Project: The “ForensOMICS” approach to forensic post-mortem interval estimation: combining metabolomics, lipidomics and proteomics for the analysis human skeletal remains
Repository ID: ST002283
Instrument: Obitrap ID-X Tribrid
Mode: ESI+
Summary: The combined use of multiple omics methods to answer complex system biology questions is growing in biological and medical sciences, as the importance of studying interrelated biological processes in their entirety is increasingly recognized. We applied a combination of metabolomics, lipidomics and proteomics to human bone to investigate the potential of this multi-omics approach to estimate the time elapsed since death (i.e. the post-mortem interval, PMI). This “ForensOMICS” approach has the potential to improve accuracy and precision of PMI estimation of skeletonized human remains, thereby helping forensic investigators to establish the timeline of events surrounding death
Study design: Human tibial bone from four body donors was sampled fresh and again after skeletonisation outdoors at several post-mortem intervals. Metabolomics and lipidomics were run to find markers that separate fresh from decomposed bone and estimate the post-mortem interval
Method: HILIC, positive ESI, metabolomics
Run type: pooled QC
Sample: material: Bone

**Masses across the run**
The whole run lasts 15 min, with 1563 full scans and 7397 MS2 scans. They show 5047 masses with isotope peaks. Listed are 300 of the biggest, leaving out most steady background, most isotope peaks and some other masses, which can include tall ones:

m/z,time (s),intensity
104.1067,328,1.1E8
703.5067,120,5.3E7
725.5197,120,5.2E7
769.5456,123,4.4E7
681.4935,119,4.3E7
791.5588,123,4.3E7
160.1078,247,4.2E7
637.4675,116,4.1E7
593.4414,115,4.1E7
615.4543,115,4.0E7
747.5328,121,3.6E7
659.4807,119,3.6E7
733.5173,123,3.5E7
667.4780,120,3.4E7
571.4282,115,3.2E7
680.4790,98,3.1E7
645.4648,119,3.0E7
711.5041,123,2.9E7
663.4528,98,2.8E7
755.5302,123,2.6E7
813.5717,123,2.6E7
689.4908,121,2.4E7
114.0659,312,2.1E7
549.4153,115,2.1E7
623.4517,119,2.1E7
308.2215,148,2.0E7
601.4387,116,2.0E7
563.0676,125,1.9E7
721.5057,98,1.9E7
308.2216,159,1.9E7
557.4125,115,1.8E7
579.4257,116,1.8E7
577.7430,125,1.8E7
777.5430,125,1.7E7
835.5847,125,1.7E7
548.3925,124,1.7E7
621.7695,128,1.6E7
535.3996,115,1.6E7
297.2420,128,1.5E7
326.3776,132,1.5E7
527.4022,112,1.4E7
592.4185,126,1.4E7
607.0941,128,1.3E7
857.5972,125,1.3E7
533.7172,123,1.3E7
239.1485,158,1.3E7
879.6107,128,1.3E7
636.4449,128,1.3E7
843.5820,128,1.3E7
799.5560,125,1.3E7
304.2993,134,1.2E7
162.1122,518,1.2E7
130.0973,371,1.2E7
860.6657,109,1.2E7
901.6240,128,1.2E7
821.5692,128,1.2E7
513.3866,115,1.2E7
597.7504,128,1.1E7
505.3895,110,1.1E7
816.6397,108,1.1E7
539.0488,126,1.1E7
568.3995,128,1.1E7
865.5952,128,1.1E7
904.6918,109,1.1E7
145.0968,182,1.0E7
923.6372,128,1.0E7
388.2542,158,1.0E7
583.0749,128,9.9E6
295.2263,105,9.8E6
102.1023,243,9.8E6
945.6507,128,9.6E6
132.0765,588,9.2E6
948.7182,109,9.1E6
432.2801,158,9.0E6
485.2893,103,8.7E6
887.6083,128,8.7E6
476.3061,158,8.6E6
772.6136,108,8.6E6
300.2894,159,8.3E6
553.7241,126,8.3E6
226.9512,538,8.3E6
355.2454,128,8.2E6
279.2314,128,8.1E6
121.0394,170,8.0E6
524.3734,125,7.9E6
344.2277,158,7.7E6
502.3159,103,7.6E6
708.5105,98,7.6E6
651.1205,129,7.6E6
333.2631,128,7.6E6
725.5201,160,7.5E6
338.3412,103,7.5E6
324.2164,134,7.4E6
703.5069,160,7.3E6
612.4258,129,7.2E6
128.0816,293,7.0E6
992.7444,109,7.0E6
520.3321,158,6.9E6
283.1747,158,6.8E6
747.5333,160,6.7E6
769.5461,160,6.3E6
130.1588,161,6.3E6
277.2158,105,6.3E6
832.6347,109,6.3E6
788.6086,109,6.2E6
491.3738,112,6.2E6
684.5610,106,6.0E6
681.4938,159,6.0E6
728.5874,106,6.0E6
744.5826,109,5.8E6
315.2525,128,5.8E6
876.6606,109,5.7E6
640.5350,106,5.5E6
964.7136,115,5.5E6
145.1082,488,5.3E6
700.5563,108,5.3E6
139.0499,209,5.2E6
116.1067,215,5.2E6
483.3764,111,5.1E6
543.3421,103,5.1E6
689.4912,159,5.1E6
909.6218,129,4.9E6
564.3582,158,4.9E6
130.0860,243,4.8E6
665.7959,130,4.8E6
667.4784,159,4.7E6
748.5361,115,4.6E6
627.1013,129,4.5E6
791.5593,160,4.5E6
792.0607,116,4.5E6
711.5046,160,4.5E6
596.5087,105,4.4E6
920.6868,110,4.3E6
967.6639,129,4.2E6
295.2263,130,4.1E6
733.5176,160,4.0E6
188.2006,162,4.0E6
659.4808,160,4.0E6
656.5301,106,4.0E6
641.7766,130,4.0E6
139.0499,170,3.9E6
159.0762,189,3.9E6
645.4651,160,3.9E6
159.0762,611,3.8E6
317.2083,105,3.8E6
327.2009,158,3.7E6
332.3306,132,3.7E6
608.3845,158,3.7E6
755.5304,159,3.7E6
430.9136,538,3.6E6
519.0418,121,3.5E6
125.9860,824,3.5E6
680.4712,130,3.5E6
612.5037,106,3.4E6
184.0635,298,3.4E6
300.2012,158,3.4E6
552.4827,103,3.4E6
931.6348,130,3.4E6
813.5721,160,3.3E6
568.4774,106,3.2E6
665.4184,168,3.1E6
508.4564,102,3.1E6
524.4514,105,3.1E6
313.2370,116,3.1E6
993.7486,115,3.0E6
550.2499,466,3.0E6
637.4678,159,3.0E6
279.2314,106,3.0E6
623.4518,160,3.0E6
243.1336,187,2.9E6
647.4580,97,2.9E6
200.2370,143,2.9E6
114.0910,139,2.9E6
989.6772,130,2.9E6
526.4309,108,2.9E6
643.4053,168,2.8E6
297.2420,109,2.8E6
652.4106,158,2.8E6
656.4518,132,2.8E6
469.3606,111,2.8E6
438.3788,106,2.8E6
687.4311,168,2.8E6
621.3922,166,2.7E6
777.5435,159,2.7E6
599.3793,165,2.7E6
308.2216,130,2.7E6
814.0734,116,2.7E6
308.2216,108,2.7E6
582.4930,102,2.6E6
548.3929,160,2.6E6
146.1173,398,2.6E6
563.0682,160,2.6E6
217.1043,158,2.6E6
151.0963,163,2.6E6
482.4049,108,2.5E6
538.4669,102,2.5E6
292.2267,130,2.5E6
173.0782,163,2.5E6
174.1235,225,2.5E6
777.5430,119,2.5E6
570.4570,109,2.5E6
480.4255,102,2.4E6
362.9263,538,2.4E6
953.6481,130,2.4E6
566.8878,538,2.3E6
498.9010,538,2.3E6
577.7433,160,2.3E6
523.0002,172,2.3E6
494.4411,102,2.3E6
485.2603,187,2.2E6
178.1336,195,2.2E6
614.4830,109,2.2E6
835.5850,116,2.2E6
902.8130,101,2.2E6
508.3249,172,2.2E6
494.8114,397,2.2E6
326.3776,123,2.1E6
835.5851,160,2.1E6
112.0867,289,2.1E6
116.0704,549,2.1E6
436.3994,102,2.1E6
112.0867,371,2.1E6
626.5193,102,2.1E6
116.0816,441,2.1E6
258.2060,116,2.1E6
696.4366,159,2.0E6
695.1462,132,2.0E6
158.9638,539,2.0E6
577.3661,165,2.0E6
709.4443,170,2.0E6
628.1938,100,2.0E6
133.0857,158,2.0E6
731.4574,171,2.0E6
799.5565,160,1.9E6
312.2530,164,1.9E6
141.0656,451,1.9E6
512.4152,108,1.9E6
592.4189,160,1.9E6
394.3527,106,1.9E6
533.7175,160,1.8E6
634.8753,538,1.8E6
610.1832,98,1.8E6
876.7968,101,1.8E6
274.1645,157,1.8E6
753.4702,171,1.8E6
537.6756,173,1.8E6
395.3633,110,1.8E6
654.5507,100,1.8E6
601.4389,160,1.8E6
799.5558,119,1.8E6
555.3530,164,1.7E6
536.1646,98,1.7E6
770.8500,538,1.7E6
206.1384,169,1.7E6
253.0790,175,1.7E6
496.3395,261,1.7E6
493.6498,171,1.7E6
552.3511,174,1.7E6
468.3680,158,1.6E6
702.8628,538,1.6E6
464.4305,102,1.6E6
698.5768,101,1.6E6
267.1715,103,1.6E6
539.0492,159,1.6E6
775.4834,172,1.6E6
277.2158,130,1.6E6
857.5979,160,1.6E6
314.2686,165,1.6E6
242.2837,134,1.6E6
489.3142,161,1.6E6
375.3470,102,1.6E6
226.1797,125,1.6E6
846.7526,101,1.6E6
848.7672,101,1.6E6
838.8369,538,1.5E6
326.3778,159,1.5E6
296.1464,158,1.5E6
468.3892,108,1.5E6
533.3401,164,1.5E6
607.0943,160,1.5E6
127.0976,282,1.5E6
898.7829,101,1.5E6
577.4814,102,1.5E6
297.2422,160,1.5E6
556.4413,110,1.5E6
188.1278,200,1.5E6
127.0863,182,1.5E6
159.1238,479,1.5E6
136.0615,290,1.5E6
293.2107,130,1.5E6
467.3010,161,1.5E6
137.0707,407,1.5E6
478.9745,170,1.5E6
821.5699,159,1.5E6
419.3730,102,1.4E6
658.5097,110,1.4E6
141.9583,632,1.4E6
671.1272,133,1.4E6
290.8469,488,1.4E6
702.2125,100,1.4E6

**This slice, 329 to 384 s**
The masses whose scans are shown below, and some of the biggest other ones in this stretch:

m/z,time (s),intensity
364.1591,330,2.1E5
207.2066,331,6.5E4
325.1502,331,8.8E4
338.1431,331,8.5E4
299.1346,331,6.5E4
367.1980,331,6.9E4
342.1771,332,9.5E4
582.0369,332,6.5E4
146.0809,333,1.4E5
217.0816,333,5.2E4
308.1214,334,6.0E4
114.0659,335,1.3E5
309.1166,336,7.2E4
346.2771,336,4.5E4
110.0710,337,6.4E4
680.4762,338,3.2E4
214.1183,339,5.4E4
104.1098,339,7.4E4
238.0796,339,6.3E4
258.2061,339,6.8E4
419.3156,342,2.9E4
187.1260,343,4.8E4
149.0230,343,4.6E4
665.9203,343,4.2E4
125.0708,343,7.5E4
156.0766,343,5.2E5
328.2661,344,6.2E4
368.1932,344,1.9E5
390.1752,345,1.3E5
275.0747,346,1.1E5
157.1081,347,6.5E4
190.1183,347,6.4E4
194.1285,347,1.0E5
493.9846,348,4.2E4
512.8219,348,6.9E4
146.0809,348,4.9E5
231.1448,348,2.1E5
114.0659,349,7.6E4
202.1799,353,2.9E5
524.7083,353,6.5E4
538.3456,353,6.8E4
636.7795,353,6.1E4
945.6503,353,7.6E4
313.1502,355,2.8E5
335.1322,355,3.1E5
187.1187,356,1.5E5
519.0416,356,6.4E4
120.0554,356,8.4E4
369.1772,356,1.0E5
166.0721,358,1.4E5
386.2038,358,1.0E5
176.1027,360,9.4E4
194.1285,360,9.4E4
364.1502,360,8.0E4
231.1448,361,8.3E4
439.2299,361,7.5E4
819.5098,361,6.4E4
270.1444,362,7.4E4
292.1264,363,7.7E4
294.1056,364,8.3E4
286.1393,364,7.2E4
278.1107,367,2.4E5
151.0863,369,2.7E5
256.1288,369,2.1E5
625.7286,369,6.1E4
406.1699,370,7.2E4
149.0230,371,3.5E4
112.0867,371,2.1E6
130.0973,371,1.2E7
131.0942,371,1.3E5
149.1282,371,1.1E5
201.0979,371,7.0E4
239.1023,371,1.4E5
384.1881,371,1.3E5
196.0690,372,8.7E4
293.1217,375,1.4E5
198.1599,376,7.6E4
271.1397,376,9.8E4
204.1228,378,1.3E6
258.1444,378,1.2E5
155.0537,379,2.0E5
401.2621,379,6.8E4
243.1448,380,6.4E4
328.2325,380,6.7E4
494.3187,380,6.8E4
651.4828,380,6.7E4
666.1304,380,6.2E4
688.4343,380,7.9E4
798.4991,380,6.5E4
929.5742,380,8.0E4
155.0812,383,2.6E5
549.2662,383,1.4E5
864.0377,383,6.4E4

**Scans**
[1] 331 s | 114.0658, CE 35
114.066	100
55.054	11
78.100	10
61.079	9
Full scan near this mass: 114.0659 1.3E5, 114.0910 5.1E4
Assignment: Ion formula probably C4H8N3O+. This scan alone may not settle the call.

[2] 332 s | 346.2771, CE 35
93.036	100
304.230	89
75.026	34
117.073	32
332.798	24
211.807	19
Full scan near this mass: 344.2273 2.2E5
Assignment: Losses from the precursor: C3H6 to 304.230. Candidate ion formulas, none certain: C19H40NO2S+ 0.35.

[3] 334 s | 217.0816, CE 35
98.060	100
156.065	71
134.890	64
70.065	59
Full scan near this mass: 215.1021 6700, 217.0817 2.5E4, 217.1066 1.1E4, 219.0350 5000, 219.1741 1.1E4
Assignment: Ion formula probably C8H13N2O5+. (p = 0.89).
Structure candidates for C8H12N2O5 [M+H]+, most likely first:
COC(=O)COC1=NCC([N+](=O)[O-])CC1: 0.20
not listed: 0.80
Peaks:
70.065 C4H8N+
98.060 C5H8NO+
156.065 C7H10NO3+

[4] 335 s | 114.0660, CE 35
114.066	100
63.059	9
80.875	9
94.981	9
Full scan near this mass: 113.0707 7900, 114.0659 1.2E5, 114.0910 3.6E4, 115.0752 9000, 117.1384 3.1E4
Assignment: Composition C4H8N3O+; not identified further. This scan alone may not settle the call.

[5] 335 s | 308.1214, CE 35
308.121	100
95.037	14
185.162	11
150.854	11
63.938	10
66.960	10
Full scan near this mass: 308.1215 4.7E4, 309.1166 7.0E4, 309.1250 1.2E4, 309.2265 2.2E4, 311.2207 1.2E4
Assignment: Ion formula probably C12H19N3NaO5+. Another ion of the same compound would help confirm this.

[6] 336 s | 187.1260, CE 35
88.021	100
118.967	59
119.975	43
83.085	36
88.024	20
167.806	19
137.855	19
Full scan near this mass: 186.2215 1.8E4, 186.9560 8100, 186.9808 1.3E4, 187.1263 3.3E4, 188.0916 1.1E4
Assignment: Tentatively 3-cyclohexyl-1,1-dimethylthiourea, CN(C)C(=S)NC1CCCCC1 or a related isomer (C9H18N2S, [M+H]+). Some main peaks are unassigned, so the spectrum may be mixed.

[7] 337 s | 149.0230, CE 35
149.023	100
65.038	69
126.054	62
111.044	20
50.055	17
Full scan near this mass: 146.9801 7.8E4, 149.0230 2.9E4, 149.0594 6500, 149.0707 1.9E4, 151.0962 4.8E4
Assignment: Composition C8H5O3+; not identified further.

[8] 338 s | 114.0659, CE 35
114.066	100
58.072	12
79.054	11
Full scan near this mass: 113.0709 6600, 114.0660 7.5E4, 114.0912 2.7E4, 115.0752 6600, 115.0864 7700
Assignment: Composition C4H8N3O+; not identified further. This scan alone may not settle the call.

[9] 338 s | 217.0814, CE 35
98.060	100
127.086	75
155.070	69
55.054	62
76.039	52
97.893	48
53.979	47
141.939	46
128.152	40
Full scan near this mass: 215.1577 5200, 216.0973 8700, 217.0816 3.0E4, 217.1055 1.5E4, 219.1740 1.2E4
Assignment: Composition C8H13N2O5+; not identified further. This scan alone may not settle the call. (p = 0.97).
Peaks:
55.054 C4H7+
76.039 C2H6NO2+
98.060 C5H8NO+
127.086 C6H11N2O+

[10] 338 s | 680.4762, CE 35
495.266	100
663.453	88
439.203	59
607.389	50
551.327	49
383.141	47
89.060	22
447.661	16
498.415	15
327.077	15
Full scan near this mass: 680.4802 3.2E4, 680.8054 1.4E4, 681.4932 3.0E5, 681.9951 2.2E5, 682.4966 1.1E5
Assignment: Likely Tris(2,4-di-tert-butylphenyl)phosphate, CC(C)(C)c1ccc(OP(=O)(Oc2ccc(C(C)(C)C)cc2C(C)(C)C)Oc2ccc(C(C)(C)C)cc2C(C)(C)C)c(C(C)(C)C)c1 or a close isomer (C42H63O4P, [M+NH4]+). (p = 0.90). Class: Organic phosphoric acids and derivatives.
Structure candidates for C42H63O4P [M+NH4]+, most likely first:
Tris(2,4-di-tert-butylphenyl)phosphate, CC(C)(C)c1ccc(OP(=O)(Oc2ccc(C(C)(C)C)cc2C(C)(C)C)Oc2ccc(C(C)(C)C)cc2C(C)(C)C)c(C(C)(C)C)c1: 0.41
not listed: 0.59
Peaks:
327.077 C18H16O4P+
383.141 C22H24O4P+
439.203 C26H32O4P+
495.266 C30H40O4P+
551.327 C34H48O4P+
607.389 C38H56O4P+
663.453 C42H64O4P+

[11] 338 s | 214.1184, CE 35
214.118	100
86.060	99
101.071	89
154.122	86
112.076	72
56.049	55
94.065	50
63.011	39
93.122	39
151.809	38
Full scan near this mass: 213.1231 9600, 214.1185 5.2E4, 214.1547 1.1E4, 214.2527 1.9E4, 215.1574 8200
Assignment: Ion formula probably C9H16N3O3+. This scan alone may not settle the call. (p = 0.87).
Peaks:
56.049 C3H6N+
63.011 C4HN+•
86.060 C4H8NO+
94.065 C6H8N+
101.071 C4H9N2O+
112.076 C6H10NO+
214.118 precursor

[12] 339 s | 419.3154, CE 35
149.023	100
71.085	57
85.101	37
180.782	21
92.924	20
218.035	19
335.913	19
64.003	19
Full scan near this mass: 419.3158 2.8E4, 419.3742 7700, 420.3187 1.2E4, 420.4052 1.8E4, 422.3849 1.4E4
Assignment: Likely Diisononyl phthalate, CC(C)CCCCCCOC(=O)c1ccccc1C(=O)OCCCCCCC(C)C or a close isomer (C26H42O4, [M+H]+). (p = 0.80). Class: Benzene and substituted derivatives.
Structure candidates for C26H42O4 [M+H]+, most likely first:
Diisononyl phthalate, CC(C)CCCCCCOC(=O)c1ccccc1C(=O)OCCCCCCC(C)C: 0.20
Bis(3,5,5-trimethylhexyl) phthalate, CC(CCOC(=O)c1ccccc1C(=O)OCCC(C)CC(C)(C)C)CC(C)(C)C: 0.09
bis(2,4-dimethylheptyl) benzene-1,2-dicarboxylate, CCCC(C)CC(C)COC(=O)c1ccccc1C(=O)OCC(C)CC(C)CCC: 0.05
Dinonyl phthalate, CCCCCCCCCOC(=O)c1ccccc1C(=O)OCCCCCCCCC: 0.04
not listed: 0.62
Peaks:
71.085 C5H11+
85.101 C6H13+
149.023 C8H5O3+

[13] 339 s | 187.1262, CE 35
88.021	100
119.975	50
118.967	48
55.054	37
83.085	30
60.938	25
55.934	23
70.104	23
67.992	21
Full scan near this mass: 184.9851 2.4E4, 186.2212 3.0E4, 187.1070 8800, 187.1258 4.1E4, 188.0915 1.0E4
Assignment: Tentatively 3-cyclohexyl-1,1-dimethylthiourea, CN(C)C(=S)NC1CCCCC1 or a related isomer (C9H18N2S, [M+H]+). Some main peaks are unassigned, so the spectrum may be mixed.

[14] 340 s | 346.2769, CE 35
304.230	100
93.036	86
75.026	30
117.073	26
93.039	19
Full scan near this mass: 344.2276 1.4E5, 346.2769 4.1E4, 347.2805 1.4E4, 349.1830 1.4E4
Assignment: Losses from the precursor: C3H6 to 304.230. Candidate ion formulas, none certain: C19H40NO2S+ 0.16.

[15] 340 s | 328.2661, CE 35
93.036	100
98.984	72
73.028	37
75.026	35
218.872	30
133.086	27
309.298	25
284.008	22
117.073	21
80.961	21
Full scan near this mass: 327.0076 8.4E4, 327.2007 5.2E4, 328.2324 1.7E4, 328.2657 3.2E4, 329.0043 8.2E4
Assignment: No annotation.

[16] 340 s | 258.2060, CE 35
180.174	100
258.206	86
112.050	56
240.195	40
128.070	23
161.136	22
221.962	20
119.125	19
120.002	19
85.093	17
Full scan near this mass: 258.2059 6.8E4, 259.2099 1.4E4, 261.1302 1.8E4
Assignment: A weak lead: Cer 14:1;O2, C14H27NO3, [M+H]+. (p = 0.57).
Peaks:
128.070 C6H10NO2+
180.174 C12H22N+
240.195 C14H26NO2+
258.206 precursor

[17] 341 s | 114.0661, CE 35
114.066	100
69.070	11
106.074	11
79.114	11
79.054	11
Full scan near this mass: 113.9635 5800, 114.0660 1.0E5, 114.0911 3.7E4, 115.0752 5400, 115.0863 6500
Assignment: Ion formula probably C4H8N3O+.

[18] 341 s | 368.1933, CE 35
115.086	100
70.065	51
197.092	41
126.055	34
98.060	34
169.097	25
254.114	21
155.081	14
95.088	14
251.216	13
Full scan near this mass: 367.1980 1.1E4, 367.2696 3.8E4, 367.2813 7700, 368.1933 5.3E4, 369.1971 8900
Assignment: Likely formula C16H25N5O5 ([M+H]+, ion C16H26N5O5+). (p = 0.77).
Structure candidates for C16H25N5O5 [M+H]+, most likely first:
CC(NC(=O)C1CCCN1C=O)C(=O)NCC(=O)N1CCCC1C(N)=O (in silico): 0.20
not listed: 0.80
Peaks:
70.065 C4H8N+
98.060 C5H8NO+
115.086 C5H11N2O+
126.055 C6H8NO2+
155.081 C7H11N2O2+
169.097 C8H13N2O2+
197.092 C9H13N2O3+
254.114 C11H16N3O4+

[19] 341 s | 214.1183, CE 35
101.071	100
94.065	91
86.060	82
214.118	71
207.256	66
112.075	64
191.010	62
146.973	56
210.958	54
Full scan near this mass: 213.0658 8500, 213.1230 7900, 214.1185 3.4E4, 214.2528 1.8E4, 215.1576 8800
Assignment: Ion formula probably C9H16N3O3+. (p = 0.74).
Peaks:
86.060 C4H8NO+
94.065 C6H8N+
101.071 C4H9N2O+
112.075 C6H10NO+
214.118 precursor

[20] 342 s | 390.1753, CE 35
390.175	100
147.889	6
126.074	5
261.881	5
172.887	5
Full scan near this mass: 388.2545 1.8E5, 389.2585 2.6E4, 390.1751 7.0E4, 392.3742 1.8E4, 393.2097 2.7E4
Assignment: Elutes with scan 18, and together they fit one molecule, C16H25N5O5, as [M+H]+ there and [M+Na]+ here. That would make the ion C16H25N5NaO5+.

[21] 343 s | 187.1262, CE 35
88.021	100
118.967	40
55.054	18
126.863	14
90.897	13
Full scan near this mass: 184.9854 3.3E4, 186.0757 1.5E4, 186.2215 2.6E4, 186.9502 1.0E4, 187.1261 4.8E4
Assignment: [M+H]+ of C9H18N2S; best candidate, uncertain: 3-cyclohexyl-1,1-dimethylthiourea, CN(C)C(=S)NC1CCCCC1. This scan alone may not settle the call. (p = 0.69).
Structure candidates for C9H18N2S [M+H]+, most likely first:
3-cyclohexyl-1,1-dimethylthiourea, CN(C)C(=S)NC1CCCCC1: 0.69
not listed: 0.31
Peaks:
55.054 C4H7+
88.021 C3H6NS+

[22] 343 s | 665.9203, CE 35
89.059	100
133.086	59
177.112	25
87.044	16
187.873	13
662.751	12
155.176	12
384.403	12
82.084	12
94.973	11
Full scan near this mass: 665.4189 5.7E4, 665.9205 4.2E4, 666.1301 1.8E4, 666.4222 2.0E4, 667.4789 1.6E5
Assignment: Not annotated. The spectrum may be mixed.

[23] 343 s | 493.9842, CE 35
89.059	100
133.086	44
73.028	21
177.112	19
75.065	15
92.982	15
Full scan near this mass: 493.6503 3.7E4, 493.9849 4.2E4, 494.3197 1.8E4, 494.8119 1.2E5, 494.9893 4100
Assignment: Unknown. The spectrum may be mixed.

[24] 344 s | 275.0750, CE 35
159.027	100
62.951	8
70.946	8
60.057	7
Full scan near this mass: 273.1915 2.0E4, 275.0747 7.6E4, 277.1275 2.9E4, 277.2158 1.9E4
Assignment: [M+Na]+ of C10H12N4O4; best candidate, uncertain: Deoxyinosine, O=c1[nH]cnc2c1ncn2C1CC(O)C(CO)O1. (p = 0.60).
Structure candidates for C10H12N4O4 [M+Na]+, most likely first:
Deoxyinosine, O=c1[nH]cnc2c1ncn2C1CC(O)C(CO)O1: 0.60
not listed: 0.40
Peaks:
159.027 C5H4N4NaO+

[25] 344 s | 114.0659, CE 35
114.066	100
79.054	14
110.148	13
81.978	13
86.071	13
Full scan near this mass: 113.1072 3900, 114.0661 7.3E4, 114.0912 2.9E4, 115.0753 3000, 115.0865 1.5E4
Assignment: Likely formula C4H7N3O ([M+H]+, ion C4H8N3O+).

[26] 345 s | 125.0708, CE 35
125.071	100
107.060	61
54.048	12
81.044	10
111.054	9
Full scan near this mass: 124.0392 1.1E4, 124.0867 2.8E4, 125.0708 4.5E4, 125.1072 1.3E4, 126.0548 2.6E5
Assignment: Likely formula C6H8N2O ([M+H]+, ion C6H9N2O+). (p = 0.87).
Structure candidates for C6H8N2O [M+H]+, most likely first:
2,6,7,7a-tetrahydro-[1,2]oxazolo[4,5-c]pyridine, C1=NCCC2ONC=C12: 0.28
(6-imino-3,4-dihydropyridin-5-ylidene)methanol, N=C1N=CCCC1=CO: 0.08
CC(O)c1cnccn1: 0.05
not listed: 0.59
Peaks:
81.044 C4H5N2+
107.060 C6H7N2+
111.054 C5H7N2O+
125.071 precursor

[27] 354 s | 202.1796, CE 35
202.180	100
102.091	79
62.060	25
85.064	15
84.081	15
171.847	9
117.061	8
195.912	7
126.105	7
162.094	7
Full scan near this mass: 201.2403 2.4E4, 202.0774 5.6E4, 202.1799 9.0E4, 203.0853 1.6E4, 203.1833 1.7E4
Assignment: [M+H]+ of C11H23NO2; best candidate, uncertain: 4-Hydroxy-1-(2-hydroxyethyl)-2,2,6,6-tetramethylpiperidine, CC1(C)CC(O)CC(C)(C)N1CCO. (p = 0.66).
Structure candidates for C11H23NO2 [M+H]+, most likely first:
4-Hydroxy-1-(2-hydroxyethyl)-2,2,6,6-tetramethylpiperidine, CC1(C)CC(O)CC(C)(C)N1CCO: 0.66
1-(2-hydroxyethyl)-2,2,5,6-tetramethylpiperidin-4-ol, CC1C(O)CC(C)(C)N(CCO)C1C: 0.04
not listed: 0.30
Peaks:
62.060 C2H8NO+
84.081 C5H10N+
85.064 C5H9O+
102.091 C5H12NO+
202.180 precursor

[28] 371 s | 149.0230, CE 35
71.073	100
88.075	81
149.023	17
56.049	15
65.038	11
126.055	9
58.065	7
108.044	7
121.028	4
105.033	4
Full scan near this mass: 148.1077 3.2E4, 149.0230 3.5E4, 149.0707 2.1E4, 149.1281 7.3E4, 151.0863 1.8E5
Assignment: Ion formula probably C8H5O3+. Some main peaks are unassigned, so the spectrum may be mixed. The spectrum may be mixed.

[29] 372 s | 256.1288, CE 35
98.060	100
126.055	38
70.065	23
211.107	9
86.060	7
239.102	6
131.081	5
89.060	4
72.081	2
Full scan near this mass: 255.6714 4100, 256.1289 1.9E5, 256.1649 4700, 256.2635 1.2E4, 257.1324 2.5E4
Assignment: Likely formula C11H17N3O4 ([M+H]+, ion C11H18N3O4+). (p = 0.99).
Structure candidates for C11H17N3O4 [M+H]+, most likely first:
NC(=O)C1COCCN1C(=O)CN1CCCC1=O (in silico): 0.05
NC(=O)C1CC(O)CN1C(=O)C1CCCN1C=O (in silico): 0.05
not listed: 0.90
Peaks:
70.065 C4H8N+
86.060 C4H8NO+
98.060 C5H8NO+
126.055 C6H8NO2+
131.081 C5H11N2O2+
211.107 C10H15N2O3+
239.102 C11H15N2O4+

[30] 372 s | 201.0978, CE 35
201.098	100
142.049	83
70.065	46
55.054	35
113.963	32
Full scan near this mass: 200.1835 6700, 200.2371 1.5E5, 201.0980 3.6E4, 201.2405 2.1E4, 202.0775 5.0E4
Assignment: Composition C7H13N4O3+; not identified further. This scan alone may not settle the call. (p = 0.97).
Peaks:
55.054 C4H7+
70.065 C4H8N+
142.049 C6H8NO3+
201.098 precursor

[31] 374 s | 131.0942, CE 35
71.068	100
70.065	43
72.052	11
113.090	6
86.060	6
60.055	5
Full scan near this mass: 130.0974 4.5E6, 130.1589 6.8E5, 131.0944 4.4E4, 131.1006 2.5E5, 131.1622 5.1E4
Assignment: Unknown. The spectrum may be mixed.

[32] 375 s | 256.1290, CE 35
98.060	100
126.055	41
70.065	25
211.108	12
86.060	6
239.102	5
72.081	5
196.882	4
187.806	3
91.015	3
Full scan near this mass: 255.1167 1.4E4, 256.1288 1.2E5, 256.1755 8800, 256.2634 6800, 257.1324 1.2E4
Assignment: Likely formula C11H17N3O4 ([M+H]+, ion C11H18N3O4+). (p = 0.99).
Structure candidates for C11H17N3O4 [M+H]+, most likely first:
NC(=O)C1COCCN1C(=O)CN1CCCC1=O (in silico): 0.05
NC(=O)C1CC(O)CN1C(=O)C1CCCN1C=O (in silico): 0.05
not listed: 0.90
Peaks:
70.065 C4H8N+
72.081 C4H10N+
86.060 C4H8NO+
98.060 C5H8NO+
126.055 C6H8NO2+
211.108 C10H15N2O3+
239.102 C11H15N2O4+

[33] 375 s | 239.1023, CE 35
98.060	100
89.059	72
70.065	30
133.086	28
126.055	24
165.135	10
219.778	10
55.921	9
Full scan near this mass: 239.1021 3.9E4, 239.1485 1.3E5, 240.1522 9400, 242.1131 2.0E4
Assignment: Appears at about the same time as scan 29, and together they fit one molecule, C11H17N3O4, as [M+H]+ there and [M+H-NH3]+ here. That would make the ion C11H15N2O4+.
Structure candidates for C11H14N2O4 [M+H]+, most likely first:
2-[[2-(2-oxopyrrolidin-1-yl)acetyl]amino]pent-4-ynoic acid, C#CCC(NC(=O)CN1CCCC1=O)C(=O)O: 0.37
C#CCN(CC(=O)O)C(=O)CN1CCCC1=O: 0.13
Dietziamide C, CC1NC(=O)C(CC2=C(O)C(C)NC2=O)=C1O: 0.03
not listed: 0.47
Peaks:
70.065 C4H8N+
89.059 C4H9O2+
98.060 C5H8NO+
126.055 C6H8NO2+

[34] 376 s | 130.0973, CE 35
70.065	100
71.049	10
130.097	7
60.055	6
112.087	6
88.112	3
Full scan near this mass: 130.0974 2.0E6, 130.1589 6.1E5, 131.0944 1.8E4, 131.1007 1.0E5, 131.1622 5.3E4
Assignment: Likely formula C5H11N3O ([M+H]+, ion C5H12N3O+). (p = 0.88).
Structure candidates for C5H11N3O [M+H]+, most likely first:
4-guanidinobutanal, N=C(N)NCCCC=O: 0.30
2-hydroxypyrrolidine-1-carboximidamide, N=C(N)N1CCCC1O: 0.15
not listed: 0.55
Peaks:
70.065 C4H8N+
71.049 C4H7O+
112.087 C5H10N3+
130.097 precursor

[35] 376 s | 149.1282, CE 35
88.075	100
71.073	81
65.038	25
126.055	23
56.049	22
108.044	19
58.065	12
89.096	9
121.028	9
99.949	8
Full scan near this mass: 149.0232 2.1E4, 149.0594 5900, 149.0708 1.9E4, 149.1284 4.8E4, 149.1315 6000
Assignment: Likely formula C6H16N2O2 ([M+H]+, ion C6H17N2O2+). (p = 0.87) The spectrum may be mixed.
Structure candidates for C6H16N2O2 [M+H]+, most likely first:
N,N,N',N'-tetramethylethane-1,2-diamine oxide, C[N+](C)([O-])CC[N+](C)(C)[O-] (in silico): 0.19
N'-ethyl-N-methylpropane-1,3-diamine oxide, CC[NH+]([O-])CCC[NH+](C)[O-]: 0.08
N-ethyl-N-[2-[ethyl(hydroxy)amino]ethyl]hydroxylamine, CCN(O)CCN(O)CC: 0.07
not listed: 0.66
Peaks:
56.049 C3H6N+
58.065 C3H8N+
65.038 C5H5+
88.075 C4H10NO+
89.096 C5H13O+

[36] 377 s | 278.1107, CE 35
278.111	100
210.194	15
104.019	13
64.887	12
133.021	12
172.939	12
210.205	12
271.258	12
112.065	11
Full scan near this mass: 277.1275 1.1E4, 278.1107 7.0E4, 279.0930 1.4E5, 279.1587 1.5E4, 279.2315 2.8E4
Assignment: Appears at about the same time as scan 29, and the two masses fit one molecule, C11H17N3O4, as [M+H]+ there and [M+Na]+ here. The ion is then C11H17N3NaO4+.

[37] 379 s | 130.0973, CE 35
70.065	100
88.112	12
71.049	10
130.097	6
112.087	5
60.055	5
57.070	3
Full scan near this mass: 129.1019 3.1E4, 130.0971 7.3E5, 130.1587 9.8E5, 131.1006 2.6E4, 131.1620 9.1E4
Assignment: Likely formula C5H11N3O ([M+H]+, ion C5H12N3O+). (p = 0.88) The spectrum may be mixed.
Structure candidates for C5H11N3O [M+H]+, most likely first:
4-guanidinobutanal, N=C(N)NCCCC=O: 0.30
2-hydroxypyrrolidine-1-carboximidamide, N=C(N)N1CCCC1O: 0.15
not listed: 0.55
Peaks:
70.065 C4H8N+
71.049 C4H7O+
112.087 C5H10N3+
130.097 precursor

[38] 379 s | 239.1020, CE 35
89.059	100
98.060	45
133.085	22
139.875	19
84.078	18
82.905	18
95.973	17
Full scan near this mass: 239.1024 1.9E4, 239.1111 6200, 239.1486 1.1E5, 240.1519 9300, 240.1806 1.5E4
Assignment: Appears at about the same time as scan 29, and the two masses fit one molecule, C11H17N3O4, as [M+H]+ there and [M+H-NH3]+ here. That would make the ion C11H15N2O4+.
Peaks:
89.059 C4H9O2+
98.060 C5H8NO+

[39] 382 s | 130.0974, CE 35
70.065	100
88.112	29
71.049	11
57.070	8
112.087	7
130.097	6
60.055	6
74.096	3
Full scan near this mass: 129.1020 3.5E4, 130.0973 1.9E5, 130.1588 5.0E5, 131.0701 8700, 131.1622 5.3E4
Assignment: Likely formula C5H11N3O ([M+H]+, ion C5H12N3O+). (p = 0.87) The spectrum may be mixed.
Structure candidates for C5H11N3O [M+H]+, most likely first:
4-guanidinobutanal, N=C(N)NCCCC=O: 0.30
2-hydroxypyrrolidine-1-carboximidamide, N=C(N)N1CCCC1O: 0.15
not listed: 0.55
Peaks:
57.070 C4H9+
70.065 C4H8N+
71.049 C4H7O+
112.087 C5H10N3+
130.097 precursor

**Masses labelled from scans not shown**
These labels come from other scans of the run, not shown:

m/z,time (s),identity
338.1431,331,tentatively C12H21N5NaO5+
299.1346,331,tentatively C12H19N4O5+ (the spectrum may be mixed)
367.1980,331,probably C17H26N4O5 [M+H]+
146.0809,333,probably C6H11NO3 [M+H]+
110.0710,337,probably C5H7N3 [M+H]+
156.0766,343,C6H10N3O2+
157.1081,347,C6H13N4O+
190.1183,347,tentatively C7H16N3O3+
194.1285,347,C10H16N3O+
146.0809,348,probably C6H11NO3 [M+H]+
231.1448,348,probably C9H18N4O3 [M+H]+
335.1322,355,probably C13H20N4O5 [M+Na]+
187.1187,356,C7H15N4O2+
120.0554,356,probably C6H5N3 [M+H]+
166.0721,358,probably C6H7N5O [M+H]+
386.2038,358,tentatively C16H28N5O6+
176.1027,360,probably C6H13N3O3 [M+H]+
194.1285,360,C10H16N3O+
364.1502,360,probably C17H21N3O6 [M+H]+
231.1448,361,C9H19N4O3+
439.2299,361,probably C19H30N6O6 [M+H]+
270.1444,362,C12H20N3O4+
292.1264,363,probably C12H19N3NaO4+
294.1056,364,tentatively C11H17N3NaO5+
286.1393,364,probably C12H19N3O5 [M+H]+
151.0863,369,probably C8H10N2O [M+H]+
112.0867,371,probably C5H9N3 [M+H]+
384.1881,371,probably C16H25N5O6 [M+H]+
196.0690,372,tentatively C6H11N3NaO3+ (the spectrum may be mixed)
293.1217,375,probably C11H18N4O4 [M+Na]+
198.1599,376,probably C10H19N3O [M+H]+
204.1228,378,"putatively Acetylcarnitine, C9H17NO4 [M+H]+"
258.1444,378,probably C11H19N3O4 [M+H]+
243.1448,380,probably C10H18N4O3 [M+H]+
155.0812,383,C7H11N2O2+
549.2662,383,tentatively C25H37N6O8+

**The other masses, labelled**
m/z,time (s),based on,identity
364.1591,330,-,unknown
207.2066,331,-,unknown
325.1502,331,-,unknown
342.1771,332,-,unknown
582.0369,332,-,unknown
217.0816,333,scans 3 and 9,tentatively C8H13N2O5+
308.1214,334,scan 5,tentatively C12H19N3NaO5+
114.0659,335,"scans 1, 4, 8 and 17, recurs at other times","tentatively C4H8N3O+ (perhaps background, or a peak's tail)"
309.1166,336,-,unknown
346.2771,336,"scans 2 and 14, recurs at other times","unknown (perhaps background, or a peak's tail)"
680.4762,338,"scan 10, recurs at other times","likely Tris(2,4-di-tert-butylphenyl)phosphate or an isomer, C42H63O4P [M+NH4]+, usually a lab contaminant (perhaps background, or a peak's tail)"
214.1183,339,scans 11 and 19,tentatively C9H16N3O3+
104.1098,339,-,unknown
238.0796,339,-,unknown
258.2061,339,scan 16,"tentatively Cer 14:1;O2, C14H27NO3 [M+H]+"
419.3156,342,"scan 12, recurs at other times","likely Diisononyl phthalate or an isomer, C26H42O4 [M+H]+, usually a lab contaminant (perhaps background, or a peak's tail)"
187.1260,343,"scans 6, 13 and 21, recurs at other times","tentatively 3-cyclohexyl-1,1-dimethylthiourea or an isomer, C9H18N2S [M+H]+ (the spectrum may be mixed) (perhaps background, or a peak's tail)"
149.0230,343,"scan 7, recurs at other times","probably C8H5O3+ (perhaps background, or a peak's tail)"
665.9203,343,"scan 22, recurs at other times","unknown (perhaps background, or a peak's tail)"
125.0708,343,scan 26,probably C6H8N2O [M+H]+
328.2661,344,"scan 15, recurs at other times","unknown (perhaps background, or a peak's tail)"
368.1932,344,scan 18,probably C16H25N5O5 [M+H]+
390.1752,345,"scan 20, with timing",probably [M+Na]+ of the molecule that gives 368.1932 (C16H25N5O5)
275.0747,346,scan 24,"tentatively Deoxyinosine, C10H12N4O4 [M+Na]+"
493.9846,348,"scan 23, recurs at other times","unknown (perhaps background, or a peak's tail)"
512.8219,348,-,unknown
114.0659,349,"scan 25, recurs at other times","probably C4H7N3O [M+H]+ (perhaps background, or a peak's tail)"
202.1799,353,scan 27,"tentatively 4-Hydroxy-1-(2-hydroxyethyl)-2,2,6,6-tetramethylpiperidine, C11H23NO2 [M+H]+, usually a lab contaminant"
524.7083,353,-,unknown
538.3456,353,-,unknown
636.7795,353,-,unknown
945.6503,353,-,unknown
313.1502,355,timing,probably [M+H]+ of the molecule that gives 335.1322 (C13H20N4O5)
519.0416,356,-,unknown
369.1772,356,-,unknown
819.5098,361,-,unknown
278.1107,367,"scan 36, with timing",probably [M+Na]+ of the molecule that gives 256.1288 (C11H17N3O4)
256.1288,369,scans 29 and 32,probably C11H17N3O4 [M+H]+
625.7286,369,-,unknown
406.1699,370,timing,probably [M+Na]+ of the molecule that gives 384.1881 (C16H25N5O6)
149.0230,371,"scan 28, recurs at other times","tentatively C8H5O3+ (the spectrum may be mixed) (perhaps background, or a peak's tail)"
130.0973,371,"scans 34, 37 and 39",probably C5H11N3O [M+H]+
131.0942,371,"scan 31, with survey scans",probably an isotope peak of 130.0973
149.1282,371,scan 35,probably C6H16N2O2 [M+H]+ (the spectrum may be mixed)
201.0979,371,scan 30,probably C7H13N4O3+
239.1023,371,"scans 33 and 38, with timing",probably [M+H-NH3]+ of the molecule that gives 256.1288 (C11H17N3O4)
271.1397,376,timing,probably [M+H]+ of the molecule that gives 293.1217 (C11H18N4O4)
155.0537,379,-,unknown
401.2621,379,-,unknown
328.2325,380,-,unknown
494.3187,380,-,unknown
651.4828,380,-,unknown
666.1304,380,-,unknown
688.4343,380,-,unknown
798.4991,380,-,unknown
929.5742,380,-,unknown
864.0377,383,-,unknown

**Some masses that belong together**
- At 344 s, 2 masses probably come from one molecule, C16H25N5O5: 368.1932 [M+H]+ and 390.1752 [M+Na]+.
- At 355 s, 2 masses probably come from one molecule, C13H20N4O5: 335.1322 [M+Na]+ and 313.1502 [M+H]+.
- At 369 s, 3 masses probably come from one molecule, C11H17N3O4: 256.1288 [M+H]+, 278.1107 [M+Na]+ and 239.1023 [M+H-NH3]+.
- At 371 s, 2 masses probably come from one molecule, C16H25N5O6: 384.1881 [M+H]+ and 406.1699 [M+Na]+.
- At 375 s, 2 masses probably come from one molecule, C11H18N4O4: 293.1217 [M+Na]+ and 271.1397 [M+H]+.